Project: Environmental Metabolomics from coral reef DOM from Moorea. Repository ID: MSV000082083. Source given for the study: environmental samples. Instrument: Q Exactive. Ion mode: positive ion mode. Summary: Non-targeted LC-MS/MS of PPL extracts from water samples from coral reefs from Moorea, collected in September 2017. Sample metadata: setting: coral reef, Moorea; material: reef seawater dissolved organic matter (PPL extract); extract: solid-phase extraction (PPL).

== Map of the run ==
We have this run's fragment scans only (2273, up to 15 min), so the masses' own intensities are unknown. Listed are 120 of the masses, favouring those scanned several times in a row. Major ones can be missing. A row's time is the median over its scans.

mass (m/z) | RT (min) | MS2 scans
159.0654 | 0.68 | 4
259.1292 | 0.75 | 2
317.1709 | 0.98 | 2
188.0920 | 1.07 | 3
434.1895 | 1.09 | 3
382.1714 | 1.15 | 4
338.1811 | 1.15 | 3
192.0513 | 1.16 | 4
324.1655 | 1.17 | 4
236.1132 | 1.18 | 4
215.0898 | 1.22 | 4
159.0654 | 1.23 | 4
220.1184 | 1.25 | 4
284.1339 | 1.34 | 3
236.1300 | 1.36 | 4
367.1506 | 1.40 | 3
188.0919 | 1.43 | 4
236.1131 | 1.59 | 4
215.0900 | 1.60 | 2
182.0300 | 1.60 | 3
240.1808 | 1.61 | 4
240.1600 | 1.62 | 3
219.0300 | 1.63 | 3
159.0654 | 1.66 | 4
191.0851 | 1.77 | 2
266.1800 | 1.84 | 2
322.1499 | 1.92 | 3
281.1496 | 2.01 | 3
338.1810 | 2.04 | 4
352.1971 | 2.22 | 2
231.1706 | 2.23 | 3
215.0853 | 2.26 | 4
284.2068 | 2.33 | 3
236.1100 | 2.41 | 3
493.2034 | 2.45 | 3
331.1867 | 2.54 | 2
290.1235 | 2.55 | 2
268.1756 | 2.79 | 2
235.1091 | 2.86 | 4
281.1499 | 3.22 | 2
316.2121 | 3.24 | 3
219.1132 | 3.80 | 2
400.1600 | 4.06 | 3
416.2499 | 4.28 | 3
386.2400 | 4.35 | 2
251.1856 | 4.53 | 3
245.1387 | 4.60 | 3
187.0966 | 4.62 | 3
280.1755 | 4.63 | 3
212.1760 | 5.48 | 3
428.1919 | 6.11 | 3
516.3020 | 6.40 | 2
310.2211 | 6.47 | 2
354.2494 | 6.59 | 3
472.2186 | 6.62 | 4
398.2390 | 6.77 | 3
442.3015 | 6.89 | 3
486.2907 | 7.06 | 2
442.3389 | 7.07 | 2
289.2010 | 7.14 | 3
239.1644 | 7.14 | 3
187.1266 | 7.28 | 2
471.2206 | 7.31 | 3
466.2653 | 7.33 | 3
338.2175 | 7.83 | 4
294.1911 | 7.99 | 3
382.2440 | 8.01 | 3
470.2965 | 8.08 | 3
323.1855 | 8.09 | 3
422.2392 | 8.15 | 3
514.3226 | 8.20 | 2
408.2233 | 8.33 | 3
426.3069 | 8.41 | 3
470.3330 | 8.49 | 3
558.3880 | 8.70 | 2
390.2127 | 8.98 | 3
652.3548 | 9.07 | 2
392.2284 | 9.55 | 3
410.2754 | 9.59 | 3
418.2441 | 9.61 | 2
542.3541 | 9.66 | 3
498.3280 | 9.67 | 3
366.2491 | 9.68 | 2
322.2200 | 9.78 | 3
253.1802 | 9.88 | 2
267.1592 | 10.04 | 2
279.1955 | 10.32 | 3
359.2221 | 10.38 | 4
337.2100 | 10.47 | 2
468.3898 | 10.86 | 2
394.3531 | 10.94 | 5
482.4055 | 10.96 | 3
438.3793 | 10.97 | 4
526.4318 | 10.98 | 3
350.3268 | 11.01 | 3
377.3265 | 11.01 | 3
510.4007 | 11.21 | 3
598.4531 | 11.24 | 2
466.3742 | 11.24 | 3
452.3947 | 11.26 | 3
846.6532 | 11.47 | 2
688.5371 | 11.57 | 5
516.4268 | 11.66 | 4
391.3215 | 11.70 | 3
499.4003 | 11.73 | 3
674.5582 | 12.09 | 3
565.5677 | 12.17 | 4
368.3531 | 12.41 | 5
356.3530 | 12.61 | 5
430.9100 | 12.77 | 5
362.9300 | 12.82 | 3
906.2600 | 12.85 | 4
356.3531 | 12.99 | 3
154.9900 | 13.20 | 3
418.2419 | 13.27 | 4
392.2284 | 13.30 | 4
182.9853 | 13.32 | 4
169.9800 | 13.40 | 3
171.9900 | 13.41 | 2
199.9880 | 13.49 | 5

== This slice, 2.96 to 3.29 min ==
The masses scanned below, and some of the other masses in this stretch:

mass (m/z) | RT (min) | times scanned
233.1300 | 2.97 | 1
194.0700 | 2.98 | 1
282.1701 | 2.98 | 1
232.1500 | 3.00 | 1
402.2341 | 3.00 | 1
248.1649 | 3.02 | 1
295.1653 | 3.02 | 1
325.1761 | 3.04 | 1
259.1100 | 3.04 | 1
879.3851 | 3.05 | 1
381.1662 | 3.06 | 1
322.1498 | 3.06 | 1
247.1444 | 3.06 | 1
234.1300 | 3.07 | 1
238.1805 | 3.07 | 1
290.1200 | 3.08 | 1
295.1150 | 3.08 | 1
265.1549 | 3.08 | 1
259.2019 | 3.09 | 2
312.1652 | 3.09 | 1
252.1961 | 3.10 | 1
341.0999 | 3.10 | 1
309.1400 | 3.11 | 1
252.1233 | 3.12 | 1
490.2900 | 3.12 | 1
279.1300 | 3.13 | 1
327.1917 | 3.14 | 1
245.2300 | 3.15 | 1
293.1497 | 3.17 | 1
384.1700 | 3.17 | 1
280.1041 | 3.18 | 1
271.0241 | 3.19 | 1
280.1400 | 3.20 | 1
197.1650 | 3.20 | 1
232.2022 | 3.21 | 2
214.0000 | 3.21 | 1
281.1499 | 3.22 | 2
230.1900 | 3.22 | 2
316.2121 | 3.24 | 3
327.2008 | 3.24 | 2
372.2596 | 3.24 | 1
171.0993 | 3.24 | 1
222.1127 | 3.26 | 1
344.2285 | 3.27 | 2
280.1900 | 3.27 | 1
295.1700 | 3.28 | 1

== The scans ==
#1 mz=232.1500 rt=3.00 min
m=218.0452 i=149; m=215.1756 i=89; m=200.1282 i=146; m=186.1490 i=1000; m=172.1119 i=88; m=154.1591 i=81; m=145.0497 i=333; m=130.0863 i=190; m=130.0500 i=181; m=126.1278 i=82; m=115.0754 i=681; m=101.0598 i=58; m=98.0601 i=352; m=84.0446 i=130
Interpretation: No annotation.

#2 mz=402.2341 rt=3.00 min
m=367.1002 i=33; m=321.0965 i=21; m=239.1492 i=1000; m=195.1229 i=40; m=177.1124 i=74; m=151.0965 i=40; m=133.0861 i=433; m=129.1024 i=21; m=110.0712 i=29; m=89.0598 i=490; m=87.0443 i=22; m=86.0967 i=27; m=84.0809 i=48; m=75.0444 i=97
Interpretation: Ion C16H36NO10+, likely [M+NH4]+ of C16H32O10; structure open. Confidence 0.96.
Peak formulas, by exact mass: 75.0444 = C3H7O2+; 89.0598 = C4H9O2+; 133.0861 = C6H13O3+; 151.0965 = C6H15O4+; 177.1124 = C8H17O4+; 195.1229 = C8H19O5+; 239.1492 = C10H23O6+ loss of C6H13NO4

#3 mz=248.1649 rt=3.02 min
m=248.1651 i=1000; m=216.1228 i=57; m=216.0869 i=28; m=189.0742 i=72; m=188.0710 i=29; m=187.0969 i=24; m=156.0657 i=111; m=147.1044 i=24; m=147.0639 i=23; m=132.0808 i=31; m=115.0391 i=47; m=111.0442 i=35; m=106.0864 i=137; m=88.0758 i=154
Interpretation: Composition C15H22NO2+; not identified further.

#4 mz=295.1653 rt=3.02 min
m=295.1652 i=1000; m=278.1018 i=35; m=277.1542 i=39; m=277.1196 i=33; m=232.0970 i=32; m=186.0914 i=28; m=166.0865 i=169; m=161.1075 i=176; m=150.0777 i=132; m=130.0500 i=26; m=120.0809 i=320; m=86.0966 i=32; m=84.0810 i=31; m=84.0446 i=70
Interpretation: Tentative composition C15H23N2O4+. Confidence 0.88.
Peak formulas, by exact mass: 84.0446 = C4H6NO+; 84.0810 = C5H10N+; 86.0966 = C5H12N+; 120.0809 = C8H10N+ loss of C7H13NO4; 130.0500 = C5H8NO3+ loss of C10H15NO; 161.1075 = C10H13N2+ loss of C5H10O4; 166.0865 = C9H12NO2+ loss of C6H11NO2; 186.0914 = C12H12NO+; 232.0970 = C13H14NO3+; 277.1542 = C15H21N2O3+ loss of H2O; 295.1652 = C15H23N2O4+ precursor

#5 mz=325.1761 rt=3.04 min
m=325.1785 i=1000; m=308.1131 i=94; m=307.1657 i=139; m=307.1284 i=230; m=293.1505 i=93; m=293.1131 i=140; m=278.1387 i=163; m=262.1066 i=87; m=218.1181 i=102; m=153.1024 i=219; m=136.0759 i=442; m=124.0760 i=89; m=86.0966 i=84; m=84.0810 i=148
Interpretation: Losses from the precursor: H2O to 307.1657, CH4O to 293.1505. By mass alone: 153.1024 C8H13N2O+, 136.0759 C8H10NO+, 124.0760 C7H10NO+, 86.0966 C5H12N+, 84.0810 C5H10N+.

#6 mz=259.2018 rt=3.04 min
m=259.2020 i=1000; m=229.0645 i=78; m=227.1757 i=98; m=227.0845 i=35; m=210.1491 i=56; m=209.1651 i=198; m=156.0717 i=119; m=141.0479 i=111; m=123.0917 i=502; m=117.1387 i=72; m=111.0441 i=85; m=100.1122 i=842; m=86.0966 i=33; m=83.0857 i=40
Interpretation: Tentatively 7-(6-aminohexylamino)-7-oxoheptanoic acid, NCCCCCCNC(=O)CCCCCC(=O)O (C13H26N2O3, [M+H]+). Confidence 0.51. Likely class: Fatty Acyls.
Peak formulas, by exact mass: 83.0857 = C6H11+ loss of C7H16N2O3; 100.1122 = C6H14N+ loss of C7H13NO3; 111.0441 = C6H7O2+; 117.1387 = C6H17N2+ loss of C7H10O3; 123.0917 = C7H11N2+; 209.1651 = C12H21N2O+; 210.1491 = C12H20NO2+; 227.1757 = C12H23N2O2+ loss of CH4O; 259.2020 = C13H27N2O3+ precursor
Structure candidates for C13H26N2O3 [M+H]+, most likely first: 7-(6-aminohexylamino)-7-oxoheptanoic acid, NCCCCCCNC(=O)CCCCCC(=O)O: 0.51; methyl 6-(6-aminohexylamino)-6-oxohexanoate, COC(=O)CCCCC(=O)NCCCCCCN: 0.07; something else: 0.42

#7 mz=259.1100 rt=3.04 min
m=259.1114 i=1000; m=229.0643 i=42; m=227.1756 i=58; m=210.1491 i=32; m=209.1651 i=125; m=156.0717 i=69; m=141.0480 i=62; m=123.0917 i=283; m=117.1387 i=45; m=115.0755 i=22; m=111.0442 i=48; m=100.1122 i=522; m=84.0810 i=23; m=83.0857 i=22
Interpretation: By mass alone: 123.0917 C7H11N2+, 117.1387 C6H17N2+, 111.0442 C6H7O2+, 100.1122 C6H14N+.

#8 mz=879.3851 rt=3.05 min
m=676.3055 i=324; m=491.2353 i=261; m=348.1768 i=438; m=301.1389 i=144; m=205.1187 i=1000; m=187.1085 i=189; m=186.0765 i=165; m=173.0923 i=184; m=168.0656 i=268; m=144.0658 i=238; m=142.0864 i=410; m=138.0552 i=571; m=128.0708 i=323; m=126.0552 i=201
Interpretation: Losses from the precursor: C8H13NO5 to 676.3055. By mass alone: 173.0923 C7H13N2O3+, 168.0656 C8H10NO3+, 144.0658 C6H10NO3+, 142.0864 C7H12NO2+, 138.0552 C7H8NO2+, 128.0708 C6H10NO2+, 126.0552 C6H8NO2+.

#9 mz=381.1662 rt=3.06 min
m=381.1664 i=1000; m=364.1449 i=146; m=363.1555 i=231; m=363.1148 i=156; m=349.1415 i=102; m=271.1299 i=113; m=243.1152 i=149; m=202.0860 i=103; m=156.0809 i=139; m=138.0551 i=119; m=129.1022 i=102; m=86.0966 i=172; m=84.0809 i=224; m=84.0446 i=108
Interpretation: Tentative composition C18H25N2O7+. Confidence 0.51.
Peak formulas, by exact mass: 84.0446 = C4H6NO+; 84.0809 = C5H10N+; 86.0966 = C5H12N+; 129.1022 = C6H13N2O+; 138.0551 = C7H8NO2+; 156.0809 = C11H10N+; 202.0860 = C12H12NO2+ loss of C6H13NO5; 271.1299 = C12H19N2O5+ loss of C6H6O2; 363.1555 = C18H23N2O6+ loss of H2O; 381.1664 = C18H25N2O7+ precursor

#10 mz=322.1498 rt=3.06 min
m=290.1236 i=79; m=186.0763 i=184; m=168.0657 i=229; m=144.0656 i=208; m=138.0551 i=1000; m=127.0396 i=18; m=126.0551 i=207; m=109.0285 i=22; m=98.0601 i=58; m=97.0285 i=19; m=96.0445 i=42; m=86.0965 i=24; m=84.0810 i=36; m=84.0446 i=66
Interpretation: Ion C13H24NO8+, likely [M+H]+ of C13H23NO8; structure open. Confidence 0.99. Likely class: Organooxygen compounds.
Peak formulas, by exact mass: 84.0446 = C4H6NO+; 96.0445 = C5H6NO+; 98.0601 = C5H8NO+; 126.0551 = C6H8NO2+ loss of C7H16O6; 138.0551 = C7H8NO2+; 144.0656 = C6H10NO3+ loss of C7H14O5; 168.0657 = C8H10NO3+; 186.0763 = C8H12NO4+ loss of C5H12O4; 290.1236 = C12H20NO7+ loss of CH4O

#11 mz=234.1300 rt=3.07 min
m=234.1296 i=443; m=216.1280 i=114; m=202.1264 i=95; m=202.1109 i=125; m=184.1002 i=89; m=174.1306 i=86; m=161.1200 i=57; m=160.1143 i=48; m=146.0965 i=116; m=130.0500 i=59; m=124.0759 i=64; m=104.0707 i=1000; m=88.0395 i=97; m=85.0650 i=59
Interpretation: By mass alone: 146.0965 C10H12N+.

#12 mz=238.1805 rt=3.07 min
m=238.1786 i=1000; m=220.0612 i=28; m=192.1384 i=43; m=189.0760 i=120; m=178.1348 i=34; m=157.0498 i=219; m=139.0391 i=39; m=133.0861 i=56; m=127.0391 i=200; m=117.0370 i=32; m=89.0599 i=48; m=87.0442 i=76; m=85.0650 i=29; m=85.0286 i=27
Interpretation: Losses from the precursor: C2H6O to 192.1384. By mass alone: 89.0599 C4H9O2+, 87.0442 C4H7O2+, 85.0650 C5H9O+, 85.0286 C4H5O2+.

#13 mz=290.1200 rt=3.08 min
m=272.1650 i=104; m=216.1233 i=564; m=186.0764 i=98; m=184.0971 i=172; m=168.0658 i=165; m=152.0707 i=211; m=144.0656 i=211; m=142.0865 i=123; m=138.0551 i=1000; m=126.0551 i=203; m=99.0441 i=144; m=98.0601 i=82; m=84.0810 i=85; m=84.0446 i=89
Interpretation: By mass alone: 152.0707 C8H10NO2+, 138.0551 C7H8NO2+, 126.0551 C6H8NO2+, 99.0441 C5H7O2+, 98.0601 C5H8NO+, 84.0810 C5H10N+, 84.0446 C4H6NO+.

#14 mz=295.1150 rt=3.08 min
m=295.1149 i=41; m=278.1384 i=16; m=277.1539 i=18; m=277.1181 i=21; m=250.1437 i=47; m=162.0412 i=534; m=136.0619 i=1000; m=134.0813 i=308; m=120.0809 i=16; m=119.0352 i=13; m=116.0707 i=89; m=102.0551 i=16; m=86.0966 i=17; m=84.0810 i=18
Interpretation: Ion C11H15N6O4+, likely [M+H]+ of C11H14N6O4; structure open. Confidence 0.99.
Peak formulas, by exact mass: 116.0707 = C5H10NO2+ loss of C6H5N5O2; 134.0813 = C5H12NO3+ loss of C6H3N5O; 136.0619 = C5H6N5+ loss of C6H9NO4; 162.0412 = C6H4N5O+ loss of C5H11NO3; 295.1149 = C11H15N6O4+ precursor
Structure candidates for C11H14N6O4 [M+H]+, most likely first: COC(=O)C(NC(=O)Nc1ncnc2nc[nH]c12)C(C)O (in silico): 0.21; something else: 0.79

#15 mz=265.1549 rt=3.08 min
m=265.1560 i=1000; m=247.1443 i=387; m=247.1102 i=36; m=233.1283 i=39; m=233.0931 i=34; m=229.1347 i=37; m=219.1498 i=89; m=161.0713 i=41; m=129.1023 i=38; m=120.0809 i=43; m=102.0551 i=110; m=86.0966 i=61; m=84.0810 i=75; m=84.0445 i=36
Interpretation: Composition C14H21N2O3+; not identified further. This scan alone may not settle the call. Confidence 0.96.
Peak formulas, by exact mass: 84.0445 = C4H6NO+ loss of C10H15NO2; 84.0810 = C5H10N+ loss of C9H11NO3; 86.0966 = C5H12N+ loss of C9H9NO3; 102.0551 = C4H8NO2+ loss of C10H13NO; 120.0809 = C8H10N+ loss of C6H11NO3; 129.1023 = C6H13N2O+ loss of C8H8O2; 161.0713 = C9H9N2O+ loss of C5H12O2; 219.1498 = C13H19N2O+ loss of CH2O2; 229.1347 = C14H17N2O+ loss of 2 H2O; 233.1283 = C13H17N2O2+ loss of CH4O; 247.1443 = C14H19N2O2+ loss of H2O; 265.1560 = C14H21N2O3+ precursor

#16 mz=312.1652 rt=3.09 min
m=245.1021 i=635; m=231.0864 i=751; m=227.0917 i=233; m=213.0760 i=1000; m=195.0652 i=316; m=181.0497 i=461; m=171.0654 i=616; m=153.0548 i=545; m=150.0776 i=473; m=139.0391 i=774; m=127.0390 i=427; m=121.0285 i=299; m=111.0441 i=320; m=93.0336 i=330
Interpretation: Ion C12H26NO8+, likely [M+NH4]+ of C12H22O8; structure open. Confidence 0.92.
Peak formulas, by exact mass: 93.0336 = C6H5O+; 111.0441 = C6H7O2+; 121.0285 = C7H5O2+; 127.0390 = C6H7O3+; 139.0391 = C7H7O3+; 153.0548 = C8H9O3+; 171.0654 = C8H11O4+; 181.0497 = C9H9O4+; 195.0652 = C10H11O4+; 213.0760 = C10H13O5+; 227.0917 = C11H15O5+; 231.0864 = C10H15O6+; 245.1021 = C11H17O6+

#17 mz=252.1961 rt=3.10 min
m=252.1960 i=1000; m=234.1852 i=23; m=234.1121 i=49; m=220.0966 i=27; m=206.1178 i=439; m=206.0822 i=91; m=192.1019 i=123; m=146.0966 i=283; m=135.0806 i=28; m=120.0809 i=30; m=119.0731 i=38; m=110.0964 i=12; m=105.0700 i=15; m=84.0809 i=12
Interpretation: Composition C15H26NO2+; not identified further. This scan alone may not settle the call.

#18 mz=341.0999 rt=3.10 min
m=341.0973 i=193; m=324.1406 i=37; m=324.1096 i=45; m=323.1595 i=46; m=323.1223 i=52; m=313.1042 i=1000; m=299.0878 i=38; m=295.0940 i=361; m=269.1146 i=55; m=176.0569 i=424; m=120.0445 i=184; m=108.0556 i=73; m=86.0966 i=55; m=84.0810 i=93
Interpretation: Tentatively Nc1nc2ncc(CN(C=O)c3ccc(C(=O)O)cc3)nc2c(=O)[nH]1 (C15H12N6O4, [M+H]+). Confidence 0.53.
Peak formulas, by exact mass: 108.0556 = C5H6N3+; 120.0445 = C7H6NO+; 176.0569 = C7H6N5O+ loss of C8H7NO3; 269.1146 = C13H13N6O+ loss of C2O3; 295.0940 = C14H11N6O2+ loss of CH2O2; 313.1042 = C14H13N6O3+ loss of CO; 341.0973 = C15H13N6O4+ precursor
Structure candidates for C15H12N6O4 [M+H]+, most likely first: Nc1nc2ncc(CN(C=O)c3ccc(C(=O)O)cc3)nc2c(=O)[nH]1: 0.53; Nc1nc2ncc(CNc3ccc(C(=O)C(=O)O)cc3)nc2c(=O)[nH]1: 0.05; something else: 0.42

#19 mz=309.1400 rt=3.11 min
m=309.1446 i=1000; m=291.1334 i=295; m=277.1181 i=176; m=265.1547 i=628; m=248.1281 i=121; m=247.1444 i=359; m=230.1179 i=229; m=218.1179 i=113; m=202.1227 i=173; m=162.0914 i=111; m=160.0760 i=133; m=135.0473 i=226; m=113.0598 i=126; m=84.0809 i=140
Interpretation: Likely calcium adduct ion: CaC10H27N3O3S+. Confidence 0.53.

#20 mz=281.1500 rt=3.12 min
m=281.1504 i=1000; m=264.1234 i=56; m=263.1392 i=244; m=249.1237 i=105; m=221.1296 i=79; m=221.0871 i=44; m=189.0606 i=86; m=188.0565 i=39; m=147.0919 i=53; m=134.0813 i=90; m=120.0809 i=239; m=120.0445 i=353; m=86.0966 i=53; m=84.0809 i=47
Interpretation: Ion C14H21N2O4+, likely [M+H]+ of C14H20N2O4; structure open. Confidence 0.86.
Peak formulas, by exact mass: 84.0809 = C5H10N+ loss of C9H11NO4; 86.0966 = C5H12N+ loss of C9H9NO4; 120.0445 = C7H6NO+ loss of C7H15NO3; 120.0809 = C8H10N+ loss of C6H11NO4; 134.0813 = C5H12NO3+ loss of C9H9NO; 147.0919 = C9H11N2+ loss of C5H10O4; 221.1296 = C12H17N2O2+ loss of C2H4O2; 249.1237 = C13H17N2O3+ loss of CH4O; 263.1392 = C14H19N2O3+ loss of H2O; 264.1234 = C14H18NO4+ loss of NH3; 281.1504 = C14H21N2O4+ precursor

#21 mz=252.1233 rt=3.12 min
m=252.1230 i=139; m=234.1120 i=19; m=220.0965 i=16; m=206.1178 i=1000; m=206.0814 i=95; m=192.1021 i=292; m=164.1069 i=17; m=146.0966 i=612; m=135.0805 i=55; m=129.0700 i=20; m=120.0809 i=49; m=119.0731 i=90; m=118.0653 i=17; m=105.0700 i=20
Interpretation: Level 3: related to the [M+H]+ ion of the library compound, CC(NC(Cc1ccccc1)C(=O)O)C(=O)O, with +CH2 (+14.0157 Da). That gives C13H17NO4 ([M+H]+). Probably one more CH2 (methylated form or homolog); the site is not known. The scaffold is a hypothesis.
Peak formulas, by exact mass: 105.0700 = C8H9+ loss of C5H9NO4; 120.0809 = C8H10N+ loss of C5H8O4; 146.0966 = C10H12N+ loss of C3H6O4; 164.1069 = C10H14NO+ loss of C3H4O3; 192.1021 = C11H14NO2+ loss of C2H4O2; 206.1178 = C12H16NO2+ loss of CH2O2; 252.1230 = C13H18NO4+ precursor

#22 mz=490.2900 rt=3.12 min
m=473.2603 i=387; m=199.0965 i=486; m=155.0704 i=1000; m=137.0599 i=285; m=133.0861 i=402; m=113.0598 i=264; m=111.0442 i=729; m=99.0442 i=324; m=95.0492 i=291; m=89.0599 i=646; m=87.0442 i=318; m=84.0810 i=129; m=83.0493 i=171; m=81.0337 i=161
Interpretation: Tentative formulas, best first: C24H41N3NaO6+ 0.17. By mass alone: 155.0704 C8H11O3+, 137.0599 C8H9O2+, 133.0861 C6H13O3+, 113.0598 C6H9O2+, 111.0442 C6H7O2+, 99.0442 C5H7O2+, 95.0492 C6H7O+, 89.0599 C4H9O2+, 87.0442 C4H7O2+, 84.0810 C5H10N+, 83.0493 C5H7O+, 81.0337 C5H5O+.

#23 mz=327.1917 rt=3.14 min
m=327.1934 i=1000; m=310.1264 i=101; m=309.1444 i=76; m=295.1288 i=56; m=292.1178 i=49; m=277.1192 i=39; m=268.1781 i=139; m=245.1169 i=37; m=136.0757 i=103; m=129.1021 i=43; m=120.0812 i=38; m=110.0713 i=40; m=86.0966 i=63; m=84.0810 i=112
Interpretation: Tentative formulas, best first: C16H27N2O5+ 0.78. Top candidate: [M+H]+ of C16H26N2O5. Under C16H27N2O5+: peaks explained: 245.1169 C15H17O3+, 136.0757 C8H10NO+, 129.1021 C6H13N2O+, 120.0812 C8H10N+, 86.0966 C5H12N+, 84.0810 C5H10N+.

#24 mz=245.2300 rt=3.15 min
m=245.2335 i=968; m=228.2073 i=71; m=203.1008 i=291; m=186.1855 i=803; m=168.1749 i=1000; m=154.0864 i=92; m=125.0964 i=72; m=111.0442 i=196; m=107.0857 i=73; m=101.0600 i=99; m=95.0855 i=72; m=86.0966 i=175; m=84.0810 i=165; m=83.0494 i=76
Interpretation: Unassigned.

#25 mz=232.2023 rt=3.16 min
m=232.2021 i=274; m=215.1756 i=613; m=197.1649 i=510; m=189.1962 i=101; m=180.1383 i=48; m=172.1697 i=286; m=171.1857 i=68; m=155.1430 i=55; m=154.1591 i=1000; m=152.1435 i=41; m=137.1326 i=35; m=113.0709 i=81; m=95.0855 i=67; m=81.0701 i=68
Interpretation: Ion C11H26N3O2+, likely [M+H]+ of C11H25N3O2; structure open. Confidence 0.77.
Peak formulas, by exact mass: 81.0701 = C6H9+; 95.0855 = C7H11+; 113.0709 = C5H9N2O+; 152.1435 = C10H18N+; 154.1591 = C10H20N+ loss of CH6N2O2; 155.1430 = C10H19O+ loss of CH7N3O; 171.1857 = C10H23N2+ loss of CH3NO2; 172.1697 = C10H22NO+ loss of CH4N2O; 189.1962 = C10H25N2O+ loss of HNCO; 197.1649 = C11H21N2O+ loss of H2O + NH3; 215.1756 = C11H23N2O2+ loss of NH3; 232.2021 = C11H26N3O2+ precursor

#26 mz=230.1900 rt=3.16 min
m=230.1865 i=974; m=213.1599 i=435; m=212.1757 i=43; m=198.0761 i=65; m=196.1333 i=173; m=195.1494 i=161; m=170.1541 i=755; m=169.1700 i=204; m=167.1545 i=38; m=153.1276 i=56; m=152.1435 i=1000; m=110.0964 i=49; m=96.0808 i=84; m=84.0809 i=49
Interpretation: Losses from the precursor: C6H6 to 152.1435. By mass alone: 152.1435 C10H18N+, 96.0808 C6H10N+.

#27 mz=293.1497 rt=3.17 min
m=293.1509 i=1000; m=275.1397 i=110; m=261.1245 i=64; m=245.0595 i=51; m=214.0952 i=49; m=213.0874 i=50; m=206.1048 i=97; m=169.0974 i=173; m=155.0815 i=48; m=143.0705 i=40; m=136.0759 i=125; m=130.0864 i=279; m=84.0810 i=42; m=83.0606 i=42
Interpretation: Ion C15H21N2O4+, likely [M+H]+ of C15H20N2O4; structure open. Confidence 0.86. Likely class: Carboxylic acids and derivatives.
Peak formulas, by exact mass: 83.0606 = C4H7N2+; 84.0810 = C5H10N+; 130.0864 = C6H12NO2+ loss of C9H9NO2; 136.0759 = C8H10NO+ loss of C7H11NO3; 143.0705 = C7H11O3+ loss of C8H10N2O; 155.0815 = C7H11N2O2+ loss of C8H10O2; 169.0974 = C8H13N2O2+ loss of C7H8O2; 206.1048 = C11H14N2O2+•; 213.0874 = C9H13N2O4+ loss of C6H8; 214.0952 = C9H14N2O4+•; 261.1245 = C14H17N2O3+ loss of CH4O; 275.1397 = C15H19N2O3+ loss of H2O; 293.1509 = C15H21N2O4+ precursor

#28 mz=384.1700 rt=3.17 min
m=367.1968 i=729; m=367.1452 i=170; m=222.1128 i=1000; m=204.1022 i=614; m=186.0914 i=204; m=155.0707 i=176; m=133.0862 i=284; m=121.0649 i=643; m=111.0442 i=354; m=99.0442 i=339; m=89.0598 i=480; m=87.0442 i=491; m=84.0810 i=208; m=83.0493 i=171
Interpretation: By mass alone: 155.0707 C8H11O3+, 133.0862 C6H13O3+, 121.0649 C8H9O+, 111.0442 C6H7O2+, 99.0442 C5H7O2+, 89.0598 C4H9O2+, 87.0442 C4H7O2+, 84.0810 C5H10N+, 83.0493 C5H7O+.

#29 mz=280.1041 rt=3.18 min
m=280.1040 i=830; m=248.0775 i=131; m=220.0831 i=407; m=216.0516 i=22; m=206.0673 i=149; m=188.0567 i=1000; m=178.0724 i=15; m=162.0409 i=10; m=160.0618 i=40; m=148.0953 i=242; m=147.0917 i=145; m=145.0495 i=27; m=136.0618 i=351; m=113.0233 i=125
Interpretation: Ion C11H14N5O4+, likely [M+H]+ of C11H13N5O4; structure open. Confidence 0.96. Likely class: Carboxylic acids and derivatives.
Peak formulas, by exact mass: 113.0233 = C5H5O3+ loss of C6H9N5O; 136.0618 = C5H6N5+ loss of C6H8O4; 147.0917 = C9H11N2+ loss of C2H3N3O4; 160.0618 = C7H6N5+ loss of C4H8O4; 188.0567 = C8H6N5O+ loss of C3H8O3; 206.0673 = C8H8N5O2+ loss of C3H6O2; 220.0831 = C9H10N5O2+ loss of C2H4O2; 248.0775 = C10H10N5O3+ loss of CH4O; 280.1040 = C11H14N5O4+ precursor
Structure candidates for C11H13N5O4 [M+H]+, most likely first: COC(=O)CC(Nc1ncnc2nc[nH]c12)C(=O)OC (in silico): 0.17; something else: 0.83

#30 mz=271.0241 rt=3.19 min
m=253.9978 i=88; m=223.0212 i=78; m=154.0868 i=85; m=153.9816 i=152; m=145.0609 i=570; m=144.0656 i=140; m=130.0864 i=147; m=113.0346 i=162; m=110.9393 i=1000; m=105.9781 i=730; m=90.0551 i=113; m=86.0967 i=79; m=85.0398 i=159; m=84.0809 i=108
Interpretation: Ion C7H15N2O3S3+, likely [M+H]+ of C7H14N2O3S3; structure open. Confidence 0.91. Likely class: Carboxylic acids and derivatives.
Peak formulas, by exact mass: 84.0809 = C5H10N+ loss of C2H5NO3S3; 85.0398 = C3H5N2O+ loss of C4H10O2S3; 86.0967 = C5H12N+ loss of C2H3NO3S3; 90.0551 = C3H8NO2+ loss of C4H7NOS3; 105.9781 = C2H4NS2+ loss of C5H11NO3S; 113.0346 = C4H5N2O2+; 130.0864 = C6H12NO2+ loss of CH3NOS3; 144.0656 = C6H10NO3+ loss of CH5NS3; 145.0609 = C5H9N2O3+ loss of C2H6S3; 153.9816 = C3H8NS3+ loss of C4H7NO3; 223.0212 = C6H11N2O3S2+ loss of CH4S; 253.9978 = C7H12NO3S3+ loss of NH3
Structure candidates for C7H14N2O3S3 [M+H]+, most likely first: COC(=O)CNC(=O)C(N)CSSSC (in silico): 0.08; CSSSCC(N)C(=O)NC(C)C(=O)O (in silico): 0.04; something else: 0.88

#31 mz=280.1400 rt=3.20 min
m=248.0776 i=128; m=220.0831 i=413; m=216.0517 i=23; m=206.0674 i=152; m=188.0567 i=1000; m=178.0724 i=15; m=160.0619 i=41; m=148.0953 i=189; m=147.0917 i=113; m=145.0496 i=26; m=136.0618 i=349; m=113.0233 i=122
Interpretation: By mass alone: 147.0917 C9H11N2+, 136.0618 C5H6N5+.

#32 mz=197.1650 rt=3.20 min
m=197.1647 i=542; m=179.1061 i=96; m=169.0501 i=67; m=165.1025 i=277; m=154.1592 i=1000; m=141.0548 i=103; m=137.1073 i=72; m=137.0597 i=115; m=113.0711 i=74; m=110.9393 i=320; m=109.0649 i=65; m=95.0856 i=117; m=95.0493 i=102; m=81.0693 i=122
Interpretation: Tentative composition C11H21N2O+. Confidence 0.82.
Peak formulas, by exact mass: 81.0693 = C6H9+ loss of C5H12N2O; 95.0493 = C6H7O+ loss of C5H14N2; 95.0856 = C7H11+ loss of C4H10N2O; 109.0649 = C7H9O+ loss of C4H12N2; 113.0711 = C5H9N2O+ loss of C6H12; 137.1073 = C8H13N2+ loss of C3H8O; 154.1592 = C10H20N+ loss of HNCO; 197.1647 = C11H21N2O+ precursor

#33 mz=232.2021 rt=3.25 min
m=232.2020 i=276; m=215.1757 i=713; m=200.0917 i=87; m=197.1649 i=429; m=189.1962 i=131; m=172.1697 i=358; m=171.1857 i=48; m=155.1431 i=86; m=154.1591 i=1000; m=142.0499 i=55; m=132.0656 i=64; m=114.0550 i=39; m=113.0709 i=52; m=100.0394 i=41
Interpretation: Ion C11H26N3O2+, likely [M+H]+ of C11H25N3O2; structure open. Confidence 0.77.
Peak formulas, by exact mass: 100.0394 = C4H6NO2+; 113.0709 = C5H9N2O+; 154.1591 = C10H20N+ loss of CH6N2O2; 155.1431 = C10H19O+ loss of CH7N3O; 171.1857 = C10H23N2+ loss of CH3NO2; 172.1697 = C10H22NO+ loss of CH4N2O; 189.1962 = C10H25N2O+ loss of HNCO; 197.1649 = C11H21N2O+ loss of H2O + NH3; 215.1757 = C11H23N2O2+ loss of NH3; 232.2020 = C11H26N3O2+ precursor

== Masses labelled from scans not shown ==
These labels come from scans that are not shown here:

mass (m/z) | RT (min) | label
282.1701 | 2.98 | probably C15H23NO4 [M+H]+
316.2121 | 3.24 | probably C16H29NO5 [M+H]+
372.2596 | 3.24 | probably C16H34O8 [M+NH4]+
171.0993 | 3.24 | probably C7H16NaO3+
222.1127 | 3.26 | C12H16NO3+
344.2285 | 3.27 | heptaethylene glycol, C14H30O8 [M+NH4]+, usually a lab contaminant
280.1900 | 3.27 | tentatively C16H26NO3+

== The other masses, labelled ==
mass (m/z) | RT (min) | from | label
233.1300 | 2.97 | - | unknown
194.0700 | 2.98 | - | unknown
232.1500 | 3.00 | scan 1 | unknown
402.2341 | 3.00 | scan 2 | probably C16H32O10 [M+NH4]+
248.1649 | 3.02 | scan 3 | probably C15H22NO2+
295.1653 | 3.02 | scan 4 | tentatively C15H23N2O4+
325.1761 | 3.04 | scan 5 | unknown
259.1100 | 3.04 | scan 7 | unknown
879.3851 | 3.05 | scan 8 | unknown
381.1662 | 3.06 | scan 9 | tentatively C18H25N2O7+
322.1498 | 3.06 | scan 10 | probably C13H23NO8 [M+H]+
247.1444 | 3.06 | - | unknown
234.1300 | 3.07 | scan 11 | unknown
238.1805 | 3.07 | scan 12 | unknown
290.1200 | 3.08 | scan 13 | unknown
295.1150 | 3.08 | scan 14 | probably C11H14N6O4 [M+H]+
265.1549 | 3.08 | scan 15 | probably C14H21N2O3+
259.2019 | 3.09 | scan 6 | tentatively 7-(6-aminohexylamino)-7-oxoheptanoic acid, C13H26N2O3 [M+H]+, usually a lab contaminant
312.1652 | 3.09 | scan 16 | probably C12H22O8 [M+NH4]+
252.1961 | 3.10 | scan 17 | probably C15H26NO2+
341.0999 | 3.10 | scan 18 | tentatively Nc1nc2ncc(CN(C=O)c3ccc(C(=O)O)cc3)nc2c(=O)[nH]1, C15H12N6O4 [M+H]+
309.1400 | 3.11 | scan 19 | probably a calcium adduct ion
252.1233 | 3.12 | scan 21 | probably C13H17NO4 [M+H]+
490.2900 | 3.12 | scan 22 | unknown
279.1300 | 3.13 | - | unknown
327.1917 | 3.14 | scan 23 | unknown
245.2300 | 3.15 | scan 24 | unknown
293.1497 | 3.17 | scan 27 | probably C15H20N2O4 [M+H]+
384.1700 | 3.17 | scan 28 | unknown
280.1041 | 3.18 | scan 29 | probably C11H13N5O4 [M+H]+
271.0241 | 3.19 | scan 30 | probably C7H14N2O3S3 [M+H]+
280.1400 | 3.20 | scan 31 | unknown
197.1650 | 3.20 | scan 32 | tentatively C11H21N2O+
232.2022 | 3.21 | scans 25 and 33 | probably C11H25N3O2 [M+H]+
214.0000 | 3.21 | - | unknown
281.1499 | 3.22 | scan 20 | probably C14H20N2O4 [M+H]+
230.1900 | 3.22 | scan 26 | unknown
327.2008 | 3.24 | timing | probably [M+H]+ of the molecule that gives 344.2285 (heptaethylene glycol), usually a lab contaminant
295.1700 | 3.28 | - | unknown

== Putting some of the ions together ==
- At 3.27 min, 2 masses probably come from one molecule, heptaethylene glycol (C14H30O8), usually a lab contaminant: 344.2285 [M+NH4]+ and 327.2008 [M+H]+.